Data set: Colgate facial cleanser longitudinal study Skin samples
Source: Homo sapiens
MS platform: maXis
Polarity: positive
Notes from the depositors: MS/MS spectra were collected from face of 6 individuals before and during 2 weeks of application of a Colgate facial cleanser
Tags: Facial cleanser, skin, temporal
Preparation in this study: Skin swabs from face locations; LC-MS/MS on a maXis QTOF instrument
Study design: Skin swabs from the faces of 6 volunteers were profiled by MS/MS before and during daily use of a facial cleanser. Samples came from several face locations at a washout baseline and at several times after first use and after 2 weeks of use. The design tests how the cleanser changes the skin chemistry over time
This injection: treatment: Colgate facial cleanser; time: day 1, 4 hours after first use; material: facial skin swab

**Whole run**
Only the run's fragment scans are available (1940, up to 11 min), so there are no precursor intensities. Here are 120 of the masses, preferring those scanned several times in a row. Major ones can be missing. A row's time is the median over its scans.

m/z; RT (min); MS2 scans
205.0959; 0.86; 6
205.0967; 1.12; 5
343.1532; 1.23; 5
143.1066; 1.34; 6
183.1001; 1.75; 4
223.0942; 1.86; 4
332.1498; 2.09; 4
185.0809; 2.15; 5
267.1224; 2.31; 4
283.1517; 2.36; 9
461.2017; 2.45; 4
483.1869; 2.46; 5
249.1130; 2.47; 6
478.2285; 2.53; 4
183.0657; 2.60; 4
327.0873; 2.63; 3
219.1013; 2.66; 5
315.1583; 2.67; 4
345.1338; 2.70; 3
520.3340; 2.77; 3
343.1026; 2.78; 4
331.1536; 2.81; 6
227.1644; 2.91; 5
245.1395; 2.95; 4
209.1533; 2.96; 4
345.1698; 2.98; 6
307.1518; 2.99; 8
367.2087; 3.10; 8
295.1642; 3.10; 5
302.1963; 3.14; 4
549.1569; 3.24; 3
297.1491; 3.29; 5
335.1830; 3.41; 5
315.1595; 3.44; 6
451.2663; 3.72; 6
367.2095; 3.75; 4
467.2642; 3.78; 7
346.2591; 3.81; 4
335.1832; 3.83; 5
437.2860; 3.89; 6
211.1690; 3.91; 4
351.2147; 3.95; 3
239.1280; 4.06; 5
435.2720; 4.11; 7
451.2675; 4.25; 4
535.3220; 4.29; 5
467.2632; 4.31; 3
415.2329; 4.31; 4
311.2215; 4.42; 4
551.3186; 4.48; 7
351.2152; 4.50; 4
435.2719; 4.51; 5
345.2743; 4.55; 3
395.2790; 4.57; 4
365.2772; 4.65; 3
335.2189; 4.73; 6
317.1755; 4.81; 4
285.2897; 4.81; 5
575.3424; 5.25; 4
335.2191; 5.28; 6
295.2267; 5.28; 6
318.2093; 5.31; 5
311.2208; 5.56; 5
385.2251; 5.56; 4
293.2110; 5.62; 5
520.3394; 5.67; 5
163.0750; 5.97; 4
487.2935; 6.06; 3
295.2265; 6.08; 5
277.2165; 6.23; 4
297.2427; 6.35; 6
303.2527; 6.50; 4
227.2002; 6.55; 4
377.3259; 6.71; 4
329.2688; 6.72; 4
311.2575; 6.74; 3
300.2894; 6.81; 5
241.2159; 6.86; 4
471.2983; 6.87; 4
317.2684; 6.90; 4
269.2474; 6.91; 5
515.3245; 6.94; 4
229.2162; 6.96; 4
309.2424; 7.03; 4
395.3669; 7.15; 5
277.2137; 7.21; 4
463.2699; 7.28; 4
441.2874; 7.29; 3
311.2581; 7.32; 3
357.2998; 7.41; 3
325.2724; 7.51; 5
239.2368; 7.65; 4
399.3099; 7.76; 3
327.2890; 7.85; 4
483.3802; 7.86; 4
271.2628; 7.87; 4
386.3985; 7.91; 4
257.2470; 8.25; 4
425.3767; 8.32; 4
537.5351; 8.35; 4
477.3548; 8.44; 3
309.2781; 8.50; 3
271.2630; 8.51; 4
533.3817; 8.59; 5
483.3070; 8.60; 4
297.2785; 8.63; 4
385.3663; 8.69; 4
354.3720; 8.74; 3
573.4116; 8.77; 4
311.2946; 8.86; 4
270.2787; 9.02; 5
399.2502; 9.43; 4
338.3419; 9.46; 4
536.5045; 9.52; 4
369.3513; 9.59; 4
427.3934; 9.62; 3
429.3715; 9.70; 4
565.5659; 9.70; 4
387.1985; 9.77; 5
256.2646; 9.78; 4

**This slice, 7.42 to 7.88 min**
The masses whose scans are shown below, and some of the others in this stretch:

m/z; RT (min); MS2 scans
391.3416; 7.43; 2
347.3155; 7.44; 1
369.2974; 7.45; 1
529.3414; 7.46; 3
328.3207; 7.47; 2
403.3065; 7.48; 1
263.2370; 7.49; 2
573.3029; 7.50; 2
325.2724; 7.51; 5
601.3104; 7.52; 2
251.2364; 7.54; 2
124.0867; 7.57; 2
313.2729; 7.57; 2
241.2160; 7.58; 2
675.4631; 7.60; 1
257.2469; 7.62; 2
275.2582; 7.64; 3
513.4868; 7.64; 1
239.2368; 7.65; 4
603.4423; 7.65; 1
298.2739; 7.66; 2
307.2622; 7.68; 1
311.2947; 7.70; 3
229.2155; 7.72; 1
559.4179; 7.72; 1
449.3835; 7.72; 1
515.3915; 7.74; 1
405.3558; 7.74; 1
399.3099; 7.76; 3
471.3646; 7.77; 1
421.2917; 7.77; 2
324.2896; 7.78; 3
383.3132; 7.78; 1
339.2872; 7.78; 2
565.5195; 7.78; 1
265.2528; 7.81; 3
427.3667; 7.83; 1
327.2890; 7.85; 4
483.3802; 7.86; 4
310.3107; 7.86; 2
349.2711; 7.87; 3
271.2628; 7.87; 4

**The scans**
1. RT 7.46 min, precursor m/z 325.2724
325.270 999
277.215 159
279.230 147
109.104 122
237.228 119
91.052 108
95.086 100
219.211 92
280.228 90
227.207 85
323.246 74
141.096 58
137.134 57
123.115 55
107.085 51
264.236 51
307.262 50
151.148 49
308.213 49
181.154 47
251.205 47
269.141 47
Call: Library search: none. No confident formula. Mass differences fit H2O to 307.262, C2H6O to 279.230. Low-mass fragments fit 151.148 C11H19+, 107.085 C8H11+, 95.086 C7H11+.

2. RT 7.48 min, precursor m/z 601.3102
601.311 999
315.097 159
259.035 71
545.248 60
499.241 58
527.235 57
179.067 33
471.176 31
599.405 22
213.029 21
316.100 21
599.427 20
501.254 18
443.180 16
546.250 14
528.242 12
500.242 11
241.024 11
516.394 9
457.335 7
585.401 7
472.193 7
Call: Likely formula C28H51O10P ([M+Na]+, ion C28H51NaO10P+). Estimated probability 0.82.
Peak assignments:
  179.067: C8H12NaO3+
  443.180: C19H33NaO8P+
  471.176: C20H33NaO9P+
  501.254: C23H43NaO8P+
  527.235: C24H41NaO9P+
  545.248: C24H43NaO10P+
  601.311: precursor

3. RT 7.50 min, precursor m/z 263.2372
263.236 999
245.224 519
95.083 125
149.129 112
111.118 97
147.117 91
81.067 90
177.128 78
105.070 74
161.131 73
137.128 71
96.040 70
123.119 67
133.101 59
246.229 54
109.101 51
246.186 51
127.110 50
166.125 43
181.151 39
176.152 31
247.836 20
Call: Likely formula C18H30O ([M+H]+, ion C18H31O+). Estimated probability 0.79.
Peak assignments:
  105.070: C8H9+
  109.101: C8H13+
  111.118: C8H15+
  133.101: C10H13+
  147.117: C11H15+
  177.128: C12H17O+
  245.224: C18H29+
  263.236: precursor

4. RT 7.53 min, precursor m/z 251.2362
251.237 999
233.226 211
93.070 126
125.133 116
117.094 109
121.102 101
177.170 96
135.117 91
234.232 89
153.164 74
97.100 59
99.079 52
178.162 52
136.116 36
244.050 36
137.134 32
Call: Ion formula C17H31O+; adduct and structure open. Estimated probability 1.00.
Peak assignments:
  93.070: C7H9+
  97.100: C7H13+
  125.133: C9H17+
  135.117: C10H15+
  137.134: C10H17+
  153.164: C11H21+
  233.226: C17H29+
  251.237: precursor

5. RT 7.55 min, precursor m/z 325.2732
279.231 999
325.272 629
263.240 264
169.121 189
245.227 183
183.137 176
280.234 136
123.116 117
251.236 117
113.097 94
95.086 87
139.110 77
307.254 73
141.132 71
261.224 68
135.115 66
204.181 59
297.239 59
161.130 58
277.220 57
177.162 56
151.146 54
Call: Best ion formula, uncertain: C20H37O3+. Estimated probability 0.82.
Peak assignments:
  95.086: C7H11+
  123.116: C9H15+
  169.121: C10H17O2+
  183.137: C11H19O2+
  245.227: C18H29+
  251.236: C17H31O+
  279.231: C18H31O2+
  325.272: precursor

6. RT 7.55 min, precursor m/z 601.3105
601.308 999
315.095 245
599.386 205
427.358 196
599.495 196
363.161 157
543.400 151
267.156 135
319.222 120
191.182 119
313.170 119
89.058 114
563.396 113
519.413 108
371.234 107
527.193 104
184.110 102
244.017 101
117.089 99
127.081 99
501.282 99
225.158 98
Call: Ion formula C28H51NaO10P+; adduct and structure open. This scan alone may not settle the call.

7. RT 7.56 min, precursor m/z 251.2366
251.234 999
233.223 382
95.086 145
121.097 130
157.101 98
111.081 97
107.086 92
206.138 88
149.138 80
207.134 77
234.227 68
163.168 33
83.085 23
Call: Likely formula C17H30O ([M+H]+, ion C17H31O+).

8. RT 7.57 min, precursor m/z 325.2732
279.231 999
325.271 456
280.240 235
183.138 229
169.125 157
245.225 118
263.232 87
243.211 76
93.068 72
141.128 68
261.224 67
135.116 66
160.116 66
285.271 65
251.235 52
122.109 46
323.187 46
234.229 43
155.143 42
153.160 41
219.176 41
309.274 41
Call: Best ion formula, uncertain: C20H37O3+. Estimated probability 0.81.
Peak assignments:
  93.068: C7H9+
  135.116: C10H15+
  141.128: C9H17O+
  155.143: C10H19O+
  183.138: C11H19O2+
  243.211: C18H27+
  245.225: C18H29+
  251.235: C17H31O+
  279.231: C18H31O2+
  325.271: precursor

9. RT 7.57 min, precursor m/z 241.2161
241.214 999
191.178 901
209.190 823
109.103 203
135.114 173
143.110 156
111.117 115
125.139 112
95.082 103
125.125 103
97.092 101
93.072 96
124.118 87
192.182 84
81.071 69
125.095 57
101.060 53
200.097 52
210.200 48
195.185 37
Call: Likely the lipid FA 14:1 methyl ester (C15H28O2, [M+H]+). This scan alone may not settle the call. Estimated probability 0.74.
Peak assignments:
  101.060: C5H9O2+
  111.117: C8H15+
  125.095: C8H13O+
  191.178: C14H23+
  209.190: C14H25O+
  241.214: precursor

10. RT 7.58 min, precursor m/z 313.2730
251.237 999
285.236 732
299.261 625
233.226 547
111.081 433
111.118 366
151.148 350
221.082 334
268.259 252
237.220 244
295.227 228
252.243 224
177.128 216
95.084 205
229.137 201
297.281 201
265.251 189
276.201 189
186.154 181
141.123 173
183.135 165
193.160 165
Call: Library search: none. No confident formula. Low-mass fragments fit 151.148 C11H19+, 111.081 C7H11O+.

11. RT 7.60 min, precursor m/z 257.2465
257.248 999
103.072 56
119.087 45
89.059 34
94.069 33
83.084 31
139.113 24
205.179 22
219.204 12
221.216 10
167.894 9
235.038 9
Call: Ion formula C16H33O2+; adduct and structure open.

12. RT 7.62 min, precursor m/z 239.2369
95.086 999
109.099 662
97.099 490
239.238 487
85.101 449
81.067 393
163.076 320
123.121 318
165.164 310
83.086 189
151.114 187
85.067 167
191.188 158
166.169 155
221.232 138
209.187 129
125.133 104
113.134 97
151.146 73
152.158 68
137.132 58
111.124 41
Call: Ion formula C16H31O+; adduct and structure open. This scan alone may not settle the call. Much of the strong signal is not assigned to this ion.

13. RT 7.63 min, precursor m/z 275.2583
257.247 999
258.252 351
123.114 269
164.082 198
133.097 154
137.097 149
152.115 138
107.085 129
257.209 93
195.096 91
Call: Best ion formula, uncertain: C16H35O3+. This scan alone may not settle the call.

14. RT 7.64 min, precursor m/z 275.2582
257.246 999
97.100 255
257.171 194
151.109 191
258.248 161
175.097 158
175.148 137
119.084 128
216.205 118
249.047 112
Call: Best ion formula, uncertain: C16H35O3+. This scan alone may not settle the call. Estimated probability 0.75.
Peak assignments:
  97.100: C7H13+
  257.246: C16H33O2+

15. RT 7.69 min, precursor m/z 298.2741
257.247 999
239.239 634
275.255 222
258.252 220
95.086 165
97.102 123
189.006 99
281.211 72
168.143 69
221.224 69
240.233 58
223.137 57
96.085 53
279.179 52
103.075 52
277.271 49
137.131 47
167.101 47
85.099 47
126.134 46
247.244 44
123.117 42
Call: Ion formula C18H36NO2+; adduct and structure open. This scan alone may not settle the call. Estimated probability 0.93.
Peak assignments:
  95.086: C7H11+
  97.102: C7H13+
  103.075: C5H11O2+
  123.117: C9H15+
  221.224: C16H29+
  240.233: C15H30NO+
  257.247: C16H33O2+

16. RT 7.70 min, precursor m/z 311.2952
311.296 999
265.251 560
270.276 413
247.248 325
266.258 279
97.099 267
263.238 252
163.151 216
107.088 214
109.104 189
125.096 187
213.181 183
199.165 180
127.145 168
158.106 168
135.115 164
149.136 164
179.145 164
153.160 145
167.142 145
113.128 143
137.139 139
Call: Likely formula C20H38O2 ([M+H]+, ion C20H39O2+). Much of the strong signal is not assigned to this ion.

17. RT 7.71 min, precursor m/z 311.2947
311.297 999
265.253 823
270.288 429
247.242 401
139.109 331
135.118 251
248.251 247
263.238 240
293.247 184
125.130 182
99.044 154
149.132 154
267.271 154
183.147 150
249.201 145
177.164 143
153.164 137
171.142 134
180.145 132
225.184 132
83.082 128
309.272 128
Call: Tentatively the lipid FA 18:1 ethyl ester (C20H38O2, [M+H]+).

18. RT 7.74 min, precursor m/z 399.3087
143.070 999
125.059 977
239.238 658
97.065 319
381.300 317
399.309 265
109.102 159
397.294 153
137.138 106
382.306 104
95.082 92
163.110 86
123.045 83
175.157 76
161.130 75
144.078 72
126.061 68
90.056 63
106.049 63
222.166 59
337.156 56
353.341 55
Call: Likely formula C23H42O5 ([M+H]+, ion C23H43O5+). Estimated probability 0.82.
Peak assignments:
  97.065: C6H9O+
  109.102: C8H13+
  123.045: C7H7O2+
  125.059: C7H9O2+
  143.070: C7H11O3+
  239.238: C16H31O+
  381.300: C23H41O4+
  399.309: precursor

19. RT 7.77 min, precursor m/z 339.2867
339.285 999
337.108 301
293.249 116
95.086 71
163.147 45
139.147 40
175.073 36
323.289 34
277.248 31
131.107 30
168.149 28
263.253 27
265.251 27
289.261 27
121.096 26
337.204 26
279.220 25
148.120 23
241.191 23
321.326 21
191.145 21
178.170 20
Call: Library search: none. No confident formula. Low-mass fragments fit 139.147 C10H19+, 131.107 C7H15O2+, 121.096 C4H13N2O2+, 95.086 C7H11+.

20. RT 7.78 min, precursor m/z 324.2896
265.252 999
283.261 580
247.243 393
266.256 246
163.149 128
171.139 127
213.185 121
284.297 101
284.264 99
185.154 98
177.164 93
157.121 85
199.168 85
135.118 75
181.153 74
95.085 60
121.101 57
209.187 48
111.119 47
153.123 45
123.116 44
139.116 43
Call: Best ion formula, uncertain: C20H38NO2+. Estimated probability 0.64.
Peak assignments:
  95.085: C7H11+
  121.101: C9H13+
  123.116: C9H15+
  157.121: C9H17O2+
  163.149: C12H19+
  177.164: C13H21+
  185.154: C11H21O2+
  199.168: C12H23O2+
  213.185: C13H25O2+
  247.243: C18H31+
  265.252: C18H33O+
  283.261: C18H35O2+

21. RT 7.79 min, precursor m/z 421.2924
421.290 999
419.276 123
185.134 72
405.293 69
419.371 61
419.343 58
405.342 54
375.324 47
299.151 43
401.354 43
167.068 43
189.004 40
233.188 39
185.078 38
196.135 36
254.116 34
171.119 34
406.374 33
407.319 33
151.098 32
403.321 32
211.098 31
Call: Elutes with scan 18, and together they fit one molecule, C23H42O5, as [M+H]+ there and [M+Na]+ here. So this ion is probably C23H42NaO5+.

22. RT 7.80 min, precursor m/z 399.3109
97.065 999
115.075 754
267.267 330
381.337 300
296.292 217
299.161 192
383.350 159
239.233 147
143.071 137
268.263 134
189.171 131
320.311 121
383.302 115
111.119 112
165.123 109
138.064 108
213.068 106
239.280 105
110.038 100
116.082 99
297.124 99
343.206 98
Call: Best ion formula, uncertain: C23H43O5+. Estimated probability 0.61.
Peak assignments:
  97.065: C6H9O+
  115.075: C6H11O2+
  143.071: C7H11O3+
  267.267: C18H35O+

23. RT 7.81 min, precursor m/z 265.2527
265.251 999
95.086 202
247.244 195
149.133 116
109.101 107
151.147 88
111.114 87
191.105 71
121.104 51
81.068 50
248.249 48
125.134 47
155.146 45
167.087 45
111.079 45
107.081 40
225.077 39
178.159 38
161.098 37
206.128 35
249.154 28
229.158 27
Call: Ion formula C18H33O+; adduct and structure open.

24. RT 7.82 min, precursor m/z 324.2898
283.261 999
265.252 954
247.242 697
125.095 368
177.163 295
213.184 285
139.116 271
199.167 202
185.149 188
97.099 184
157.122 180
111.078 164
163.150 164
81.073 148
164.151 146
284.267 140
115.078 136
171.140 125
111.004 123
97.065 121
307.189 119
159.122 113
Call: Best ion formula, uncertain: C20H38NO2+. Estimated probability 0.64.
Peak assignments:
  97.065: C6H9O+
  125.095: C8H13O+
  157.122: C9H17O2+
  177.163: C13H21+
  213.184: C13H25O2+
  247.242: C18H31+
  265.252: C18H33O+
  283.261: C18H35O2+

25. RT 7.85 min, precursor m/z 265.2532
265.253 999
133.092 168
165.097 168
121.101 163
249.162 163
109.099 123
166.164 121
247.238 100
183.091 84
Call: Ion formula C18H33O+; adduct and structure open. This scan alone may not settle the call.

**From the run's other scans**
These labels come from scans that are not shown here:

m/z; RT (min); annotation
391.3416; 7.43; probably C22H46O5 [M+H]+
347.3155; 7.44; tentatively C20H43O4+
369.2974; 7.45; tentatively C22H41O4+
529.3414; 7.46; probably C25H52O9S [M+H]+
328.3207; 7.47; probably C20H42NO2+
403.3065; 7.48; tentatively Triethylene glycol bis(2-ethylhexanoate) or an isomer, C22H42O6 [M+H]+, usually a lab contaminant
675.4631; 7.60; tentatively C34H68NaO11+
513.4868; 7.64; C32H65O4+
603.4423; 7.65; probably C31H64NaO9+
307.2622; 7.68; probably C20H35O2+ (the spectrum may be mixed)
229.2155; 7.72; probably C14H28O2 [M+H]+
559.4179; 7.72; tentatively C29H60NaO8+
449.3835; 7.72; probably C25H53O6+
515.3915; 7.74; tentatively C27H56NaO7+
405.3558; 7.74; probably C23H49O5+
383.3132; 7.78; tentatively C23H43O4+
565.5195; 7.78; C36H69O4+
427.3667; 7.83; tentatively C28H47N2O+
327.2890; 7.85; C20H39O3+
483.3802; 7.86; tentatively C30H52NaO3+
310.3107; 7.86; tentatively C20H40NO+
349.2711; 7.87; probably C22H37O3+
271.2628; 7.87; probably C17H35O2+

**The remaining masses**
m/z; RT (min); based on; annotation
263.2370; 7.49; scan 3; probably C18H30O [M+H]+
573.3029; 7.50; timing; probably [M+2Na-H]+ of the molecule that gives 529.3414 (C25H52O9S)
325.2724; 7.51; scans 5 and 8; tentatively C20H37O3+
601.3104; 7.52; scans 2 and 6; probably C28H51O10P [M+Na]+
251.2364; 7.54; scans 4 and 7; probably C17H30O [M+H]+
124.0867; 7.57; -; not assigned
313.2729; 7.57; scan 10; not assigned
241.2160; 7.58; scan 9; likely FA 14:1 methyl ester, C15H28O2 [M+H]+
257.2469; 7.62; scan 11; probably C16H33O2+
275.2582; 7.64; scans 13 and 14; tentatively C16H35O3+
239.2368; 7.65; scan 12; probably C16H31O+ (the spectrum may be mixed)
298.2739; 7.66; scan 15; probably C18H36NO2+
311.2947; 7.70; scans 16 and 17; tentatively FA 18:1 ethyl ester, C20H38O2 [M+H]+
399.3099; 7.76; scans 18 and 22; probably C23H42O5 [M+H]+
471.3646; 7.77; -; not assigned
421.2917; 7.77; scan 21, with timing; probably [M+Na]+ of the molecule that gives 399.3099 (C23H42O5)
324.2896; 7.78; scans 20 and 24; tentatively C20H38NO2+
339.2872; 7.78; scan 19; not assigned
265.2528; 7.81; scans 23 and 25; probably C18H33O+

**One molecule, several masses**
- At 7.46 min, 2 masses probably come from one molecule, C25H52O9S: 529.3414 [M+H]+ and 573.3029 [M+2Na-H]+.
- At 7.76 min, 2 masses probably come from one molecule, C23H42O5: 399.3099 [M+H]+ and 421.2917 [M+Na]+.